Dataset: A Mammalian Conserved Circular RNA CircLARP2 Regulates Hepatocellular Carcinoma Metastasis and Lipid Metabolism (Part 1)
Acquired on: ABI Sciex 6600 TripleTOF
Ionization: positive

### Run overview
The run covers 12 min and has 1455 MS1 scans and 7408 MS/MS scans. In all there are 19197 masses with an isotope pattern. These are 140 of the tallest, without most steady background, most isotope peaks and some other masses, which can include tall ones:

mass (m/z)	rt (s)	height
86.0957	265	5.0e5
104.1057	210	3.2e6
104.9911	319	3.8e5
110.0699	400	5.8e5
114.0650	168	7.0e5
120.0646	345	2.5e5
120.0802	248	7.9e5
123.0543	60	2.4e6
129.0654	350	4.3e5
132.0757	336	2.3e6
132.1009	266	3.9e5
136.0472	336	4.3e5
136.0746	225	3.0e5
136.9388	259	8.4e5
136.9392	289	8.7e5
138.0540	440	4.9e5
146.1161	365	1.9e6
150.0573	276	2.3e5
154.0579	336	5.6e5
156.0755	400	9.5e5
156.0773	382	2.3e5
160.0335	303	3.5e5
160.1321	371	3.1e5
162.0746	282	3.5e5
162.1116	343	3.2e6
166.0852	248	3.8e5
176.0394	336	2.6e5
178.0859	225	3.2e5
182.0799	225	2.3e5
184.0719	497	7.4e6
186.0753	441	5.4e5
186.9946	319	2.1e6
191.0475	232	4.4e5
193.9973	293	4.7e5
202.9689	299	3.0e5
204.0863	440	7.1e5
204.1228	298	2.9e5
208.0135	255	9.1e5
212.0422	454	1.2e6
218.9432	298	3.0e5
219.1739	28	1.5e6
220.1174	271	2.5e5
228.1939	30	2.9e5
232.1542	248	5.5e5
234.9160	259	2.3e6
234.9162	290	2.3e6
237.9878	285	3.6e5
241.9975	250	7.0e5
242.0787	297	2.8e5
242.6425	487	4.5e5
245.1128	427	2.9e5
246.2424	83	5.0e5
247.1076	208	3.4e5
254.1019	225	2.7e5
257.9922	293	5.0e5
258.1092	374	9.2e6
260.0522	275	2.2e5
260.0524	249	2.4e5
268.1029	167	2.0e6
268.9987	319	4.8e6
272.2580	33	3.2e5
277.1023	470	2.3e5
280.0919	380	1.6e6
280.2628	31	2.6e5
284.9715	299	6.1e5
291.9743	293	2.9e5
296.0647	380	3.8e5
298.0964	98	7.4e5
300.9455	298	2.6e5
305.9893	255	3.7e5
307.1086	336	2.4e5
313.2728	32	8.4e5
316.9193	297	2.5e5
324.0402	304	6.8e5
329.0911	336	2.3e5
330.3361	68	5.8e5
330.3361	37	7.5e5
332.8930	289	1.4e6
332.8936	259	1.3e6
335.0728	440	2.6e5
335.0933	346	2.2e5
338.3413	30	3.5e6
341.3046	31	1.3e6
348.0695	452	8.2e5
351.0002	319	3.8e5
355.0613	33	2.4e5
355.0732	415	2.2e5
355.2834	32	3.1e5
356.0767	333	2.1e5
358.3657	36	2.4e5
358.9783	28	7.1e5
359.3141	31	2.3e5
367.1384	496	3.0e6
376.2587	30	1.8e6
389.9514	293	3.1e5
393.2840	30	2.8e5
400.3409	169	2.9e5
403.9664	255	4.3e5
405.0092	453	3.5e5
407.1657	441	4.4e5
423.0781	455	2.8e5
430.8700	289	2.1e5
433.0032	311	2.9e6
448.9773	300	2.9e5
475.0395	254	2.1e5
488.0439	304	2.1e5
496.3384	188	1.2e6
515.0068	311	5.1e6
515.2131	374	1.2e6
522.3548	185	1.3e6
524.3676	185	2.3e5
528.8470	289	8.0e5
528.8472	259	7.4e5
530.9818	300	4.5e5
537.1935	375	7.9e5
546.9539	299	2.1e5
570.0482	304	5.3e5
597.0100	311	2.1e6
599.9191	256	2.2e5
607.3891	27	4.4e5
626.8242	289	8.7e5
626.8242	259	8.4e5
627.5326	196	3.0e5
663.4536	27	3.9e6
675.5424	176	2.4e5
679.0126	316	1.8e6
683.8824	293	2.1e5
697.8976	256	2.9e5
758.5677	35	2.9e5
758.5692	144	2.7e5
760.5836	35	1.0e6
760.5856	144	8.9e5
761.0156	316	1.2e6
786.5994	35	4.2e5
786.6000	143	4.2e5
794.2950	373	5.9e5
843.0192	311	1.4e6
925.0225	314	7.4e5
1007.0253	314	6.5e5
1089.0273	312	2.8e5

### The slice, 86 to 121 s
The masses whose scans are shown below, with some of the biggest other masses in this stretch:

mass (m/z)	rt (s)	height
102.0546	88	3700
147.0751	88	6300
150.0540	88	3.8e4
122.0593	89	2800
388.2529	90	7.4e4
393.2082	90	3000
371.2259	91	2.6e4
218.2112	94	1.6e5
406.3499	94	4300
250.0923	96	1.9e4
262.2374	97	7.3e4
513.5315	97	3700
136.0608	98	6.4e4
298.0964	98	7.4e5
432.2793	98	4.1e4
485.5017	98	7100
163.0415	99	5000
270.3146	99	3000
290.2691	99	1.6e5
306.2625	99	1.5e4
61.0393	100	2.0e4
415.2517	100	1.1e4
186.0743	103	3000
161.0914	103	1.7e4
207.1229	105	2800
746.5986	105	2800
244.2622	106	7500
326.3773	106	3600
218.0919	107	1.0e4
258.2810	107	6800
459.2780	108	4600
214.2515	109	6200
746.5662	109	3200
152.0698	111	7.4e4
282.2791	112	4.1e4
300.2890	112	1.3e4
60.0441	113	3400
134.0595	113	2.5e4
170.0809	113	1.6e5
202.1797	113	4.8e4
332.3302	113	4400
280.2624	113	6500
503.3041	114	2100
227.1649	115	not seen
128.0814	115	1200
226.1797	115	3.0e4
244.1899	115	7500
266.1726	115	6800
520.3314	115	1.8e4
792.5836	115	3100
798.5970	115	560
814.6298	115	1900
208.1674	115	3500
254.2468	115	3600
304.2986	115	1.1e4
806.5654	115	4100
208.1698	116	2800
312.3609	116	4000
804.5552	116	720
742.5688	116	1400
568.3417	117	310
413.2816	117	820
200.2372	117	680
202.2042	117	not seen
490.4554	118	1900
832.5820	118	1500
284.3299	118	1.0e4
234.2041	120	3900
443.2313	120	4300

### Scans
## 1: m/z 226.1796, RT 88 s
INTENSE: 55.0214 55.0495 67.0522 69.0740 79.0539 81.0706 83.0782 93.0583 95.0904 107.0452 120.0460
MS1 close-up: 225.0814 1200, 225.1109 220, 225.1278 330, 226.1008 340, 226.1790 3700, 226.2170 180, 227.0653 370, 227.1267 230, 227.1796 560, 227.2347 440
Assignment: The ion is C13H24NO2+. Some main peaks are unassigned, so the spectrum may be mixed.

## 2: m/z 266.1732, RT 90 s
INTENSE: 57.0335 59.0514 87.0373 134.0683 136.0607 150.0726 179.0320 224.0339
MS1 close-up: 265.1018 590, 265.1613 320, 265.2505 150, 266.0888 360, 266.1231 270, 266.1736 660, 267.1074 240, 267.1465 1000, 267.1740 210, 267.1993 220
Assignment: Tentative composition C13H25NNaO3+. Another ion of the same compound would help confirm this. Some main peaks are unassigned, so the spectrum may be mixed. The spectrum may be mixed.

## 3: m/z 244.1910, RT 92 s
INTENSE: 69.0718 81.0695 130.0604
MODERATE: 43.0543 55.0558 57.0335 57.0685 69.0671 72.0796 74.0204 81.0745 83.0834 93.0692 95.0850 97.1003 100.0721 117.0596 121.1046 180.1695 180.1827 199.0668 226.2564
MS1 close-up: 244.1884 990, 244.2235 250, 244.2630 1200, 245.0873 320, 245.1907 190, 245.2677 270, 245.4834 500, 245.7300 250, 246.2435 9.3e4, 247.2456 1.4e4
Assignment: Tentative composition C13H26NO3+. Some main peaks are unassigned, so the spectrum may be mixed. The spectrum may be mixed.

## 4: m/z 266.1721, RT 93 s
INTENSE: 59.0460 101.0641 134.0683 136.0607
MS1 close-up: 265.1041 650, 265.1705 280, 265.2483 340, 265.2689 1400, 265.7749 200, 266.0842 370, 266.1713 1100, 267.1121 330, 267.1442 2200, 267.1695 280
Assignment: Tentative composition C13H25NNaO3+. Another ion of the same compound would help confirm this. Some main peaks are unassigned, so the spectrum may be mixed.

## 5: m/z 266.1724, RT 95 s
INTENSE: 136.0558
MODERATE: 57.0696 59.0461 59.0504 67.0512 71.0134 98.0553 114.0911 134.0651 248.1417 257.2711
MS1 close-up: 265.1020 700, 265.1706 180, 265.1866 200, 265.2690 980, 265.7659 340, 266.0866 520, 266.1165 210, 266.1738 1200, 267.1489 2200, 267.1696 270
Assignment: Tentative composition C13H25NNaO3+. Another ion of the same compound would help confirm this. Some main peaks are unassigned, so the spectrum may be mixed. The spectrum may be mixed.

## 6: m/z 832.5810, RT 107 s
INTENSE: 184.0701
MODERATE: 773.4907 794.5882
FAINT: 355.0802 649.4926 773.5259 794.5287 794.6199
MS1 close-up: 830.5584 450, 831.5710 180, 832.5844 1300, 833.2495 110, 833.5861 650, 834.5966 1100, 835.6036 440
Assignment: Tentative composition C48H83NO8P+.

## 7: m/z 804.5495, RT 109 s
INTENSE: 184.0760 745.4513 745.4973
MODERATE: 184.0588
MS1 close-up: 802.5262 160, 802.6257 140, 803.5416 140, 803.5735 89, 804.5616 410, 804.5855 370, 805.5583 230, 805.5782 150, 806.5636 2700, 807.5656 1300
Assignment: Likely formula C46H78NO8P ([M+H]+, ion C46H79NO8P+).
Fragment ions: m/z 184.0760 C12H10NO+; m/z 184.0588 C8H10NO4+

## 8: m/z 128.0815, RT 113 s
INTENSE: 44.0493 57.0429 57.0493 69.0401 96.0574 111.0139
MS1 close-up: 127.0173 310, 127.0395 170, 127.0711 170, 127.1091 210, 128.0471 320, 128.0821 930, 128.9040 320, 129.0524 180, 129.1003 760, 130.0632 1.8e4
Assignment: Tentative composition C5H10N3O+. Another ion of the same compound would help confirm this. Some main peaks are unassigned, so the spectrum may be mixed.

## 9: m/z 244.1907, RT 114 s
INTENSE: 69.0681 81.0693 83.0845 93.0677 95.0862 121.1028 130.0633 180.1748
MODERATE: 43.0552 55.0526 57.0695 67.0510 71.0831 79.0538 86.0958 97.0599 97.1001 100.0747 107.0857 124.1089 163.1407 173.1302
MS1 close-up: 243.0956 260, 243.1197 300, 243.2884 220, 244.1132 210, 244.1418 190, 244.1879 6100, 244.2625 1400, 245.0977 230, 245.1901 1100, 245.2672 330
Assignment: Likely formula C13H25NO3 ([M+H]+, ion C13H26NO3+). This scan alone may not settle the call.
Possible structures for C13H25NO3 [M+H]+ (probability): 0.17 13-amino-13-oxotridecanoic acid, NC(=O)CCCCCCCCCCCC(=O)O (in silico); 0.83 other
Fragment ions: m/z 180.1748 C12H22N+ loss of CH2O2 + H2O; m/z 107.0857 C8H11+; m/z 100.0747 C5H10NO+ loss of C8H16O2; m/z 97.1001 C7H13+ loss of C6H13NO3; m/z 95.0862 C7H11+ loss of C6H15NO3; m/z 86.0958 C5H12N+ loss of C8H14O3; m/z 83.0845 C6H11+ loss of C7H15NO3; m/z 81.0693 C6H9+ loss of C7H17NO3; m/z 79.0538 C6H7+; m/z 57.0695 C4H9+ loss of C9H17NO3; m/z 43.0552 C3H7+

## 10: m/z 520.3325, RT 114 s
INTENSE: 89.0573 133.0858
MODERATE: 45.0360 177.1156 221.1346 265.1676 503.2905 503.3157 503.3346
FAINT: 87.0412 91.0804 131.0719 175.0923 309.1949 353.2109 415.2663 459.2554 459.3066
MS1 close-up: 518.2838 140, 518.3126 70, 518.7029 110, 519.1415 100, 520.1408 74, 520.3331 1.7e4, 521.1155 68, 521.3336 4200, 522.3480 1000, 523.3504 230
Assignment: The ion is C22H50NO12+. Another ion of the same compound would help confirm this.

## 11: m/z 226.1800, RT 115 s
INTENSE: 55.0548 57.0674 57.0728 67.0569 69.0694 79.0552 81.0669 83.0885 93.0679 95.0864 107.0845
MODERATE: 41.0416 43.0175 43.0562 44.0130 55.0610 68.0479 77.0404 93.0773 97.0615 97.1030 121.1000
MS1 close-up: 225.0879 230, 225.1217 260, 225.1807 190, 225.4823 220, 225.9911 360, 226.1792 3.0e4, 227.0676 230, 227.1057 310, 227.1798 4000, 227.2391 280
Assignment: The ion is C13H24NO2+. This scan alone may not settle the call. Some main peaks are unassigned, so the spectrum may be mixed.

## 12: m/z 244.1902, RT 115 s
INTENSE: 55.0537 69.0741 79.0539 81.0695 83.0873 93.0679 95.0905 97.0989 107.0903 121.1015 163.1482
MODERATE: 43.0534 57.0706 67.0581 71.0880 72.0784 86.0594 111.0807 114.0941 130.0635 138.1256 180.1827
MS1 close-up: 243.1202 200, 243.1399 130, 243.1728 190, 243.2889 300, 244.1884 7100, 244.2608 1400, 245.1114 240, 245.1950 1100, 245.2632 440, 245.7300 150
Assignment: Likely formula C13H25NO3 ([M+H]+, ion C13H26NO3+). Some main peaks are unassigned, so the spectrum may be mixed.

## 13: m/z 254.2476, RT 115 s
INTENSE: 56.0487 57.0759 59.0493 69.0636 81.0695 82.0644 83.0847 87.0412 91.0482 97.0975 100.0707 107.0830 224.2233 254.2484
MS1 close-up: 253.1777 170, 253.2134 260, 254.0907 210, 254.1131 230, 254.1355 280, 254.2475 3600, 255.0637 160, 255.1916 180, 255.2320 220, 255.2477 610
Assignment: Tentative composition C16H32NO+.

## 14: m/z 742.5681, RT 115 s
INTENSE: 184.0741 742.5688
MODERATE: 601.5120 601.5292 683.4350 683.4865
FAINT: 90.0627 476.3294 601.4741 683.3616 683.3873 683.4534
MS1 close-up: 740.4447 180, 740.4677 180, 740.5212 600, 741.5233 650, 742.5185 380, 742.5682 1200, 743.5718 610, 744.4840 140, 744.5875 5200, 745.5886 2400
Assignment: Likely formula C42H80NO7P ([M+H]+, ion C42H81NO7P+). Likely class: Glycerophospholipids. This scan alone may not settle the call.
Fragment ions: m/z 742.5688 precursor; m/z 601.5292 C36H74O4P+ loss of C6H7NO3

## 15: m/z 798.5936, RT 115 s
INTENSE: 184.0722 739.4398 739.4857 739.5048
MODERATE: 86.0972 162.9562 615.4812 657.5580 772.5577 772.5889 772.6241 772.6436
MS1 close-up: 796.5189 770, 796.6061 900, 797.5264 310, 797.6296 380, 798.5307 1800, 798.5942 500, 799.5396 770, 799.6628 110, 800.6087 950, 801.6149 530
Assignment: Tentative composition C45H85NO8P+. This scan alone may not settle the call. The spectrum may be mixed.

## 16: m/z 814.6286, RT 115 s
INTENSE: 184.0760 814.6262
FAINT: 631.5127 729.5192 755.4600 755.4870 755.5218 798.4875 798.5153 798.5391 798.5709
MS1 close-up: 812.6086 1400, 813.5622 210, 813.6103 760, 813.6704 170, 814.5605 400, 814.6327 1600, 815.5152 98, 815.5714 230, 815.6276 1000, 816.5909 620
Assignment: Likely formula C46H88NO8P ([M+H]+, ion C46H89NO8P+).
Fragment ions: m/z 814.6262 precursor; m/z 184.0760 C12H10NO+

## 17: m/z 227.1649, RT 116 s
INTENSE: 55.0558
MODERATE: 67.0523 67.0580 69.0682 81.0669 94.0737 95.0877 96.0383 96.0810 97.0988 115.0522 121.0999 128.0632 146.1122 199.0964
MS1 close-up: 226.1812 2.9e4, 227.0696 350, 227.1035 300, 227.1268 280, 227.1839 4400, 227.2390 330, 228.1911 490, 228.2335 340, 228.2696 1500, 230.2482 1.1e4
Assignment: Tentative composition C13H23O3+. Another ion of the same compound would help confirm this. Some main peaks are unassigned, so the spectrum may be mixed.

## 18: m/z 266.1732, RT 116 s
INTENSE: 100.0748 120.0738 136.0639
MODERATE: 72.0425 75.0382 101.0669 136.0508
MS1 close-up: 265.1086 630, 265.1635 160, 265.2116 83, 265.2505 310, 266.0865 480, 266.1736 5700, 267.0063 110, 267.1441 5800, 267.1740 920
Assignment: Elutes with scan 9, and together they fit one molecule, C13H25NO3, as [M+H]+ there and [M+Na]+ here. That would make the ion C13H25NNaO3+.

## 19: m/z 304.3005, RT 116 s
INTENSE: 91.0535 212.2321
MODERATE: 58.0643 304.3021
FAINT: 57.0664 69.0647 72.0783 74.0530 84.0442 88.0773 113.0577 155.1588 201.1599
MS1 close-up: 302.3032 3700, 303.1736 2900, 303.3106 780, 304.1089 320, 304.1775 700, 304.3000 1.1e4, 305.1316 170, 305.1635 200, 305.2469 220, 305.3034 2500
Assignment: [M]+ of C21H38N; a weak lead is Benzododecinium, CCCCCCCCCCCC[N+](C)(C)Cc1ccccc1 or something close to it. This scan alone may not settle the call.
Fragment ions: m/z 304.3021 precursor; m/z 91.0535 C7H7+; m/z 58.0643 C3H8N+

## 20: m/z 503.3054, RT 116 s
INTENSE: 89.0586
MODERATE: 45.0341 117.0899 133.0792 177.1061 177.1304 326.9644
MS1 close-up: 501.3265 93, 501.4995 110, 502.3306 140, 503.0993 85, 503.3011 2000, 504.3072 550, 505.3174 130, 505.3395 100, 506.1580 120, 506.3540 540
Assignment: [M+H]+ of C22H46O12, probably undecaethylene glycol, OCCOCCOCCOCCOCCOCCOCCOCCOCCOCCOCCO. Likely class: Organooxygen compounds. This scan alone may not settle the call.
Possible structures for C22H46O12 [M+H]+ (probability): 0.80 undecaethylene glycol, OCCOCCOCCOCCOCCOCCOCCOCCOCCOCCOCCO; 0.20 other
Fragment ions: m/z 117.0899 C6H13O2+; m/z 89.0586 C4H9O2+; m/z 45.0341 C2H5O+

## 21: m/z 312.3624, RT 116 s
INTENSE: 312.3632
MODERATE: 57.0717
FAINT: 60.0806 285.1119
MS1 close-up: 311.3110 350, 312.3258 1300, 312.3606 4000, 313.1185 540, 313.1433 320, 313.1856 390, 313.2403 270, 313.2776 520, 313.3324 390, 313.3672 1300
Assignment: Tentative composition C21H46N+. This scan alone may not settle the call.

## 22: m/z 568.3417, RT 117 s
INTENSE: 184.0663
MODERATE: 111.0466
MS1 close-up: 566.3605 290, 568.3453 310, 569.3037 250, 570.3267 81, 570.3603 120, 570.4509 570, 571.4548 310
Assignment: The ion is C30H51NO7P+. This scan alone may not settle the call.

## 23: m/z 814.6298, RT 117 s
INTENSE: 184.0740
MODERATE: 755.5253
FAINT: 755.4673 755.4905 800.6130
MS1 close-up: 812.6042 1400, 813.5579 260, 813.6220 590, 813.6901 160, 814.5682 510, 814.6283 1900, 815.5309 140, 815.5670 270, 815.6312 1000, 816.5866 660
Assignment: Likely formula C46H88NO8P ([M+H]+, ion C46H89NO8P+).
Fragment ions: m/z 800.6130 C45H87NO8P+ loss of CH2

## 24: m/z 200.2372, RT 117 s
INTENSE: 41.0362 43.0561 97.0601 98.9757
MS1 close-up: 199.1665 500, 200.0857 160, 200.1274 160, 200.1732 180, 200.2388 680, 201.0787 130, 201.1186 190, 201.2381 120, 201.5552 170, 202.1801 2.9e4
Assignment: Tentative composition C13H30N+. Some main peaks are unassigned, so the spectrum may be mixed. The spectrum may be mixed.

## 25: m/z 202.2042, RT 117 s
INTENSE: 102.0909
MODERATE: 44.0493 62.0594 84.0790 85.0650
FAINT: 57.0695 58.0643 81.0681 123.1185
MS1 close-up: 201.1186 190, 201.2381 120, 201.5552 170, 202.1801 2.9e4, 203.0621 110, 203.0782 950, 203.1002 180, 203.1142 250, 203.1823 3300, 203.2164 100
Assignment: Not annotated.

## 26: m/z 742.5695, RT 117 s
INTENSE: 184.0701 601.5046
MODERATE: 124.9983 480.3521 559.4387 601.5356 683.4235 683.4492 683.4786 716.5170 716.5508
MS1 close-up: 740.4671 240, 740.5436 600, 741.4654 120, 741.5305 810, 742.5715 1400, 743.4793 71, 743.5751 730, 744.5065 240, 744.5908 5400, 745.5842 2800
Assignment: Tentative composition C42H81NO7P+. This scan alone may not settle the call.

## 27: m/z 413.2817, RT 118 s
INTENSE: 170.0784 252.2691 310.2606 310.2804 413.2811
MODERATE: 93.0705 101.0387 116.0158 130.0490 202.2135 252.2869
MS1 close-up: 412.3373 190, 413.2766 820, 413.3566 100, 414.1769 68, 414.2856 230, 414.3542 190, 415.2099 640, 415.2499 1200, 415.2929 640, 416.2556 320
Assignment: By mass alone: 101.0387 C8H5+, 93.0705 C7H9+.

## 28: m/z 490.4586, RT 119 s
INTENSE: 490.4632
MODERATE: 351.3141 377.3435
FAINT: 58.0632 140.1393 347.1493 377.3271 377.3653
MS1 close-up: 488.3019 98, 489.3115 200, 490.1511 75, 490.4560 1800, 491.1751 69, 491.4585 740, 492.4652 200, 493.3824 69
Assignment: Candidate ion formulas, none certain: C32H60NO2+ 0.55.

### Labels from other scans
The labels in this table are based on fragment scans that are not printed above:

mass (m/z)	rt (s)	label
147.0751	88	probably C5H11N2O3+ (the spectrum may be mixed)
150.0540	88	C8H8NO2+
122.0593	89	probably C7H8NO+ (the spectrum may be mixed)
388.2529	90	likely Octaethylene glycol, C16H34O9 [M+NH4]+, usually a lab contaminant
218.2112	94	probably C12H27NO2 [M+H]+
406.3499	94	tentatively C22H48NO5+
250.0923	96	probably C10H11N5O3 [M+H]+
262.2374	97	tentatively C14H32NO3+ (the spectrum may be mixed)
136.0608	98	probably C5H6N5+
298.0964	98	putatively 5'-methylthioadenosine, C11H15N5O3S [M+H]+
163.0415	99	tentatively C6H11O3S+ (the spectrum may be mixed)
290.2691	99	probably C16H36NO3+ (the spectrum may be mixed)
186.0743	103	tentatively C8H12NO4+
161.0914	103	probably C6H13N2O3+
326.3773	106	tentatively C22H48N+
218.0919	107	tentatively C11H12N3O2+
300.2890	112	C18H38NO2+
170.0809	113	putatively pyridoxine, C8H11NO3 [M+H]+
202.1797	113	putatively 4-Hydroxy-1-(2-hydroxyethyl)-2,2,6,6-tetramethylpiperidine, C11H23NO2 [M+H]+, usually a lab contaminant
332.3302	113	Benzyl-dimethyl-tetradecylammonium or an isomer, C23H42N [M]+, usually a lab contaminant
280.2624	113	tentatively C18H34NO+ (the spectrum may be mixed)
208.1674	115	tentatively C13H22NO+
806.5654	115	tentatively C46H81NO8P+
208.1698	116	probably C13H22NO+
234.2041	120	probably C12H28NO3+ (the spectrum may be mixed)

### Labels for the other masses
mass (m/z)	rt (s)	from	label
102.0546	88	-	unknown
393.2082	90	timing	probably [M+Na]+ of the molecule that gives 388.2529 (likely Octaethylene glycol), usually a lab contaminant
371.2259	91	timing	probably [M+H]+ of the molecule that gives 388.2529 (likely Octaethylene glycol), usually a lab contaminant
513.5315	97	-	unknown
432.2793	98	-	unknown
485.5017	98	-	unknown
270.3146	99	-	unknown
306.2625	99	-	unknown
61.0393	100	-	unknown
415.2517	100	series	probably a PEG-type polymer or detergent, one of a series 44.026 Da apart in neutral mass
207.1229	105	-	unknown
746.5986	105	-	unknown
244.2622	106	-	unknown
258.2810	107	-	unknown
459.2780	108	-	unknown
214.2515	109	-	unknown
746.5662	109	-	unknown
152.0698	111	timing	probably [M+H-H2O]+ of the molecule that gives 170.0809 (putatively pyridoxine)
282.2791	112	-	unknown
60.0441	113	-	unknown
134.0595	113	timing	probably [M+H-2H2O]+ of the molecule that gives 170.0809 (putatively pyridoxine)
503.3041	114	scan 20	likely undecaethylene glycol, C22H46O12 [M+H]+, usually a lab contaminant
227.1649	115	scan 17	tentatively C13H23O3+ (the spectrum may be mixed) (not in the survey scan, so doubtful)
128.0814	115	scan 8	tentatively C5H10N3O+ (the spectrum may be mixed)
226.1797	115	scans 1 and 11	probably C13H24NO2+ (the spectrum may be mixed)
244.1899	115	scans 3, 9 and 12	probably C13H25NO3 [M+H]+
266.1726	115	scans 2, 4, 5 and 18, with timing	probably [M+Na]+ of the molecule that gives 244.1899 (C13H25NO3)
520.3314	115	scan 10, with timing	probably [M+NH4]+ of the molecule that gives 503.3041 (likely undecaethylene glycol), usually a lab contaminant
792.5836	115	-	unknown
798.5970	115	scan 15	tentatively C45H85NO8P+ (the spectrum may be mixed)
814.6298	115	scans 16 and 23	probably C46H88NO8P [M+H]+
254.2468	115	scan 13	tentatively C16H32NO+
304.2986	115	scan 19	tentatively Benzododecinium or an isomer, C21H38N [M]+, usually a lab contaminant
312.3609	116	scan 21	tentatively C21H46N+
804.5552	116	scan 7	probably C46H78NO8P [M+H]+
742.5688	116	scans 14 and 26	probably C42H80NO7P [M+H]+
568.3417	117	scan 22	probably C30H51NO7P+
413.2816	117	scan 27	unknown
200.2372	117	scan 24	tentatively C13H30N+ (the spectrum may be mixed)
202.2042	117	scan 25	unknown
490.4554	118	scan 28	unknown
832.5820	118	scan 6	tentatively C48H83NO8P+
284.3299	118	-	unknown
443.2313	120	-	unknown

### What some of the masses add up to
- At 90 s, 3 masses probably come from one molecule, likely Octaethylene glycol (C16H34O9), usually a lab contaminant: 388.2529 [M+NH4]+, 371.2259 [M+H]+ and 393.2082 [M+Na]+.
- At 113 s, 3 masses probably come from one molecule, putatively pyridoxine (C8H11NO3): 170.0809 [M+H]+, 152.0698 [M+H-H2O]+ and 134.0595 [M+H-2H2O]+.
- At 114 s, 2 masses probably come from one molecule, likely undecaethylene glycol (C22H46O12), usually a lab contaminant: 503.3041 [M+H]+ and 520.3314 [M+NH4]+.
- At 115 s, 2 masses probably come from one molecule, C13H25NO3: 244.1899 [M+H]+ and 266.1726 [M+Na]+.